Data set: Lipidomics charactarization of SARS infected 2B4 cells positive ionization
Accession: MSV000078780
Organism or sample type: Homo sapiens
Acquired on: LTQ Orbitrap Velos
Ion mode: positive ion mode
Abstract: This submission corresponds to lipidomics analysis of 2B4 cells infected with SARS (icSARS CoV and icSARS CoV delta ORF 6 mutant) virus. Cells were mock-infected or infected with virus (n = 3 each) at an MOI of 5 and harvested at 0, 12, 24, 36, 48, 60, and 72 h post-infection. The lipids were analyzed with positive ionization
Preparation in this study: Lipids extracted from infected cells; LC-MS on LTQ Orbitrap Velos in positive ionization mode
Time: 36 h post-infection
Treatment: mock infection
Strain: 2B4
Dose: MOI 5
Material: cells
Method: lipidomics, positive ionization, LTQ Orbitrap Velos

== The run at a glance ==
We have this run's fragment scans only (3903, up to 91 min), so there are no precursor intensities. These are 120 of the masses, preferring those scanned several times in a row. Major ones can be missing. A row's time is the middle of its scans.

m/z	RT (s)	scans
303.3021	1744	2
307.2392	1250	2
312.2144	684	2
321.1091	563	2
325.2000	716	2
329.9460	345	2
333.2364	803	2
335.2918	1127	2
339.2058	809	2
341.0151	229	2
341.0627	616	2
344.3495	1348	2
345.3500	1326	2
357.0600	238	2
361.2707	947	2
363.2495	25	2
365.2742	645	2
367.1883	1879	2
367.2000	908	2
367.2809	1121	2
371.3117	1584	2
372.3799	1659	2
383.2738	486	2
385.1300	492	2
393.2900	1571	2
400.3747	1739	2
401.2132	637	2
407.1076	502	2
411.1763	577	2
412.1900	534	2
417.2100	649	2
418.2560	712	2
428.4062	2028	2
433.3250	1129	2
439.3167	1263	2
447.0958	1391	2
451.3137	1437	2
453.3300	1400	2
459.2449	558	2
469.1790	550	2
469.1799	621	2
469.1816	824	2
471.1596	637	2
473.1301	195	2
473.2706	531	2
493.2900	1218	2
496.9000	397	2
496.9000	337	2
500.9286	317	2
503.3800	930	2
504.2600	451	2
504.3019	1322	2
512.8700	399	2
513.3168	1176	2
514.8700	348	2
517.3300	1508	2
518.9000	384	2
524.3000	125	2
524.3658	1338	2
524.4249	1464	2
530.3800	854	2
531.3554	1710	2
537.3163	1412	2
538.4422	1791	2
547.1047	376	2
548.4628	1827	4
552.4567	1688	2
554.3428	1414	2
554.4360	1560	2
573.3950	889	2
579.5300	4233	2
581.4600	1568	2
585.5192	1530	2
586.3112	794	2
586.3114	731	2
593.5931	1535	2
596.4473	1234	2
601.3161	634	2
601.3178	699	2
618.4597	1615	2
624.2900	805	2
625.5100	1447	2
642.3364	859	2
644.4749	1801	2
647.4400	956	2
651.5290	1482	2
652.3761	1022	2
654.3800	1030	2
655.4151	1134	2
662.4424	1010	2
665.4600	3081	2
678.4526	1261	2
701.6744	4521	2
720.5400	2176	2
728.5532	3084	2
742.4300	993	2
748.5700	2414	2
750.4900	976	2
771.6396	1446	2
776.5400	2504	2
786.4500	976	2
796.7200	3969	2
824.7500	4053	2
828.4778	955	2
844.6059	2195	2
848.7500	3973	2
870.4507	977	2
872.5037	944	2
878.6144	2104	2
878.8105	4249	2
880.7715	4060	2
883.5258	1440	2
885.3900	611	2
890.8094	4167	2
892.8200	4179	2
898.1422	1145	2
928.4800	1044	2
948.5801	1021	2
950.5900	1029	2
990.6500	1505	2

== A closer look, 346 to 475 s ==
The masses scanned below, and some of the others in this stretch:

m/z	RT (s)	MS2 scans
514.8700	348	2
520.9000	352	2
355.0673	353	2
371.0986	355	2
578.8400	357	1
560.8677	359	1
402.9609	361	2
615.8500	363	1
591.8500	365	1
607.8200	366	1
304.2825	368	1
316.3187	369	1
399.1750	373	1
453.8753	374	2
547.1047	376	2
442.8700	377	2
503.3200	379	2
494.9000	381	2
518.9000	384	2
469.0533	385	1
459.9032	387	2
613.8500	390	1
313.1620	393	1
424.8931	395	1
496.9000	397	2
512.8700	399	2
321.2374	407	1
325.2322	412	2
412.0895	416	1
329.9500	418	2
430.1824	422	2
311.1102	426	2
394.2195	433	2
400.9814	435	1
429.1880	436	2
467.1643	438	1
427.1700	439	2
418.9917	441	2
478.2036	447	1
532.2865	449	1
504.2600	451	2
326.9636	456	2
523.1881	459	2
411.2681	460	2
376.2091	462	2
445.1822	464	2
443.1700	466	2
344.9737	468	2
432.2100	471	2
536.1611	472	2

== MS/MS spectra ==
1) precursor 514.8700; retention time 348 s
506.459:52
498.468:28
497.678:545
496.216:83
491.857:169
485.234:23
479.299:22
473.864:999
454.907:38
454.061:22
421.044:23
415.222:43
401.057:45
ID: Likely inorganic or metal-containing ion. A better scan would help confirm this. Estimated probability 0.77.

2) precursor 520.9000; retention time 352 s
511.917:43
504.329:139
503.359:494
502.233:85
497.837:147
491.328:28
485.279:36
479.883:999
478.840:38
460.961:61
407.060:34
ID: Likely inorganic or metal-containing ion. A better scan would help confirm this. Estimated probability 0.74.

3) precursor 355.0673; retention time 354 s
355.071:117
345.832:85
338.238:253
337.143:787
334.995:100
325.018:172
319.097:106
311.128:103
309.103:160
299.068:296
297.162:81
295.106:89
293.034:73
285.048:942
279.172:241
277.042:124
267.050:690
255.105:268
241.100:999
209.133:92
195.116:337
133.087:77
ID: Likely siloxane background ion. A better scan would help confirm this. Estimated probability 0.93.

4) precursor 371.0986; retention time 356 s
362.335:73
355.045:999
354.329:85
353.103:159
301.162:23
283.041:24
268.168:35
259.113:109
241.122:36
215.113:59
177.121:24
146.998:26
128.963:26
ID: Likely siloxane background ion. A better scan would help confirm this. Estimated probability 0.93.

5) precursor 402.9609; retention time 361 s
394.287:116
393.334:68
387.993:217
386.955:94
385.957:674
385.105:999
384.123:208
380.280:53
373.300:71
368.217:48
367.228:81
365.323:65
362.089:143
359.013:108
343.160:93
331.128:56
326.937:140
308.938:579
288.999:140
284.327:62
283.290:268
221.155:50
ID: Likely inorganic or metal-containing ion. A better scan would help confirm this. Estimated probability 0.78.

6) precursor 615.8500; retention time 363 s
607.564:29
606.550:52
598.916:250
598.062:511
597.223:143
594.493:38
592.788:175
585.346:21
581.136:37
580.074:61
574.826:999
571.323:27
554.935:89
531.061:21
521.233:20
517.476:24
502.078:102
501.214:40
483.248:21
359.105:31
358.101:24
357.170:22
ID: Likely inorganic or metal-containing ion. A better scan would help confirm this. Estimated probability 0.56.

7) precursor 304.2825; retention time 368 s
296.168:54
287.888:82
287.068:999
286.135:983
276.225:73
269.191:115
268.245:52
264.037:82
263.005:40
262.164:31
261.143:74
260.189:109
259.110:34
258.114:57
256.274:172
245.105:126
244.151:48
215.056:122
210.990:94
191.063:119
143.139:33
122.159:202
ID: Tentative composition C17H38NO3+. A better scan would help confirm this. Some main peaks are unassigned, so the spectrum may be mixed.

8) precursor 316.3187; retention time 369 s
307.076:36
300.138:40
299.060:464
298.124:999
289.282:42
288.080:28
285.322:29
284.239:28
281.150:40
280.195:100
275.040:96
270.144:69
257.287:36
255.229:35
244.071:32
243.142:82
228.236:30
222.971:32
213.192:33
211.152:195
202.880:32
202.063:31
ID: Tentative composition C19H42NO2+. Some main peaks are unassigned, so the spectrum may be mixed.

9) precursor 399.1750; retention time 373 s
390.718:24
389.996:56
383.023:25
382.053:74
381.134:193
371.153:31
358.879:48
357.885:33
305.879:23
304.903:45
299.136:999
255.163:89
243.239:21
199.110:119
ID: Tentative composition C21H28NaO6+. This ion alone may not settle the call. Some main peaks are unassigned, so the spectrum may be mixed.

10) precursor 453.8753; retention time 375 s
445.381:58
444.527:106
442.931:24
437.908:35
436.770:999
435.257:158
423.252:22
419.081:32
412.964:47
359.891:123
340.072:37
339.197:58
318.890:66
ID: Likely inorganic or metal-containing ion. A better scan would help confirm this. Estimated probability 0.78.

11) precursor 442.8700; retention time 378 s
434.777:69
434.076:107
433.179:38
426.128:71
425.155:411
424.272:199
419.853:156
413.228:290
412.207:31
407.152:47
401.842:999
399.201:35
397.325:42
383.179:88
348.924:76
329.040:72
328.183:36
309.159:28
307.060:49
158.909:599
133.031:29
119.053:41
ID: Likely inorganic or metal-containing ion. A better scan would help confirm this. Estimated probability 0.78.

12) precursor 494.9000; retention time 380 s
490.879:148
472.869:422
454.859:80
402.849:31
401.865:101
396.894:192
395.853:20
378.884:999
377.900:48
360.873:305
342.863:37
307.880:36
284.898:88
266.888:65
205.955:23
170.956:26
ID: Likely inorganic or metal-containing ion. Estimated probability 0.80.

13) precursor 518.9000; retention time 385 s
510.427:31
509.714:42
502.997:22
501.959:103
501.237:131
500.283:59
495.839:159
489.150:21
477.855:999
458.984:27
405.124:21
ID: Likely inorganic or metal-containing ion. A better scan would help confirm this. Estimated probability 0.78.

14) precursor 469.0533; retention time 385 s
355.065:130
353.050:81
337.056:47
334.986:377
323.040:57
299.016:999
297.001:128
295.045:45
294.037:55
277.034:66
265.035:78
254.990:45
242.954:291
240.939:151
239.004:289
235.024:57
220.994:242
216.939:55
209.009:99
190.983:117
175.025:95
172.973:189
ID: Likely metal adduct ion. Estimated probability 0.51.

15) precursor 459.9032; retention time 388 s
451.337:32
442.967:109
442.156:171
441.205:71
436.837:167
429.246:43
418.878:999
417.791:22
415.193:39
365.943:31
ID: Likely inorganic or metal-containing ion. A better scan would help confirm this. Estimated probability 0.78.

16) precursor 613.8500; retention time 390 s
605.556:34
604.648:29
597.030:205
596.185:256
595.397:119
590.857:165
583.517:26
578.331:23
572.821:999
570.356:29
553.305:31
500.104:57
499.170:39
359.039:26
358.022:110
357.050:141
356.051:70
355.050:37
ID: Likely inorganic or metal-containing ion. A better scan would help confirm this. Estimated probability 0.76.

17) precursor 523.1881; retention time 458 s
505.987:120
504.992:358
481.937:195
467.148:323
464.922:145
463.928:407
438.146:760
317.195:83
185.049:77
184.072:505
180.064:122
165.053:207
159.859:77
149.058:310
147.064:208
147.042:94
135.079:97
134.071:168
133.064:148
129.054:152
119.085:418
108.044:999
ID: Fragments with one fitting formula: 147.064 C6H11O4+, 129.054 C6H9O3+, 119.085 C9H11+, 108.044 C6H6NO+. Formula: undetermined. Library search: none.

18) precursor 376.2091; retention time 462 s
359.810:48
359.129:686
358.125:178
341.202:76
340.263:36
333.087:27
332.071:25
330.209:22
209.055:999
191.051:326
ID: The ion is C21H30NO5+. A better scan would help confirm this. Some main peaks are unassigned, so the spectrum may be mixed.

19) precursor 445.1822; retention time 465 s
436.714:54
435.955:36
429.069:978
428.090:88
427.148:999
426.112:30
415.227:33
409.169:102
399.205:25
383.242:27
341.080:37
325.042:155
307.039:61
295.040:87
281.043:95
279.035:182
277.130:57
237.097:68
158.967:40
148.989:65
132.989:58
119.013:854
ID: The ion is C24H29O8+. A better scan would help confirm this. Some main peaks are unassigned, so the spectrum may be mixed.

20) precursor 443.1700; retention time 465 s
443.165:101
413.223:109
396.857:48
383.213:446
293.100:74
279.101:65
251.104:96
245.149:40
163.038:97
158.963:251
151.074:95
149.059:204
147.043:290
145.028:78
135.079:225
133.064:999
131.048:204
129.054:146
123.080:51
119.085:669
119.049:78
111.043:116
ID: Fragments with one fitting formula: 135.079 C9H11O+, 129.054 C6H9O3+, 123.080 C8H11O+, 119.085 C9H11+, 111.043 C6H7O2+. Formula: undetermined. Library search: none.

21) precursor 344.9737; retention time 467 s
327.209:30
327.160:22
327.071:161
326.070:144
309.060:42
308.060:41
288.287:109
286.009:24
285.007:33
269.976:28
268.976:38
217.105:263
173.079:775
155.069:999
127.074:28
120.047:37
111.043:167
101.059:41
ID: Fragments with one fitting formula: 111.043 C6H7O2+. Formula: undetermined. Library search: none.

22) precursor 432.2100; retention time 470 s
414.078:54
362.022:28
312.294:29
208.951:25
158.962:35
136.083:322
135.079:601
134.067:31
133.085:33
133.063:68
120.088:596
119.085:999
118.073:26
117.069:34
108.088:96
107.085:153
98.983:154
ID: Fragments with one fitting formula: 135.079 C9H11O+, 119.085 C9H11+, 107.085 C8H11+. Formula: undetermined. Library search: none.

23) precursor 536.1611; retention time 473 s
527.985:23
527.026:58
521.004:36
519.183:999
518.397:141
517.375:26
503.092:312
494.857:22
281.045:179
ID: Likely siloxane background ion. A better scan would help confirm this. Estimated probability 0.93.

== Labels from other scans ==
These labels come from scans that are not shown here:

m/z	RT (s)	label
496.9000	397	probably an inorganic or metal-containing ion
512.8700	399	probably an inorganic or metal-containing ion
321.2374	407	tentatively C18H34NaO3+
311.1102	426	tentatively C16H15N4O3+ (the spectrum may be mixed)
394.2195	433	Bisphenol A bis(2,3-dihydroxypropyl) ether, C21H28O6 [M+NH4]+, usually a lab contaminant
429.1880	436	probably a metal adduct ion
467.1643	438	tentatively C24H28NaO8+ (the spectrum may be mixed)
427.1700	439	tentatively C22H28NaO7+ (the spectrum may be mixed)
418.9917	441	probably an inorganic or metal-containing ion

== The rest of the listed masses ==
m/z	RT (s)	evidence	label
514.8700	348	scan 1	probably an inorganic or metal-containing ion
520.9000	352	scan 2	probably an inorganic or metal-containing ion
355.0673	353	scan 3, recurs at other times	probably a siloxane background ion (perhaps background, or a peak's tail)
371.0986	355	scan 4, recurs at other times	probably a siloxane background ion (perhaps background, or a peak's tail)
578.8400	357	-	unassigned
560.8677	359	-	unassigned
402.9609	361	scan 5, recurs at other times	probably an inorganic or metal-containing ion (perhaps background, or a peak's tail)
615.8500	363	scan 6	probably an inorganic or metal-containing ion
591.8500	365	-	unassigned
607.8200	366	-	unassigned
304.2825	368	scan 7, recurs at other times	tentatively C17H38NO3+ (the spectrum may be mixed) (perhaps background, or a peak's tail)
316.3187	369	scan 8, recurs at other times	tentatively C19H42NO2+ (the spectrum may be mixed) (perhaps background, or a peak's tail)
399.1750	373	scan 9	tentatively C21H28NaO6+ (the spectrum may be mixed)
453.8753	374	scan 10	probably an inorganic or metal-containing ion
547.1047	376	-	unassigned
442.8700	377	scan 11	probably an inorganic or metal-containing ion
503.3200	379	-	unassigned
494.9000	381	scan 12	probably an inorganic or metal-containing ion
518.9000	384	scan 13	probably an inorganic or metal-containing ion
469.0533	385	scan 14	probably a metal adduct ion
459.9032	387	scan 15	probably an inorganic or metal-containing ion
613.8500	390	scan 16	probably an inorganic or metal-containing ion
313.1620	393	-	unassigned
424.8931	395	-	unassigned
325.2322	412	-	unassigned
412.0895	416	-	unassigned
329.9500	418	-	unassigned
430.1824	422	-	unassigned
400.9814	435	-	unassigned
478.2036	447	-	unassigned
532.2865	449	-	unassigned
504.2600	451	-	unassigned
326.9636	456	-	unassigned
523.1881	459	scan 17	unassigned
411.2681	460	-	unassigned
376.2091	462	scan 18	probably C21H30NO5+ (the spectrum may be mixed)
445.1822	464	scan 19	probably C24H29O8+ (the spectrum may be mixed)
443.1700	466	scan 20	unassigned
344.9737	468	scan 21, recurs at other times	unassigned (perhaps background, or a peak's tail)
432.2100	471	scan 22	unassigned
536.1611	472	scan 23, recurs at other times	probably a siloxane background ion (perhaps background, or a peak's tail)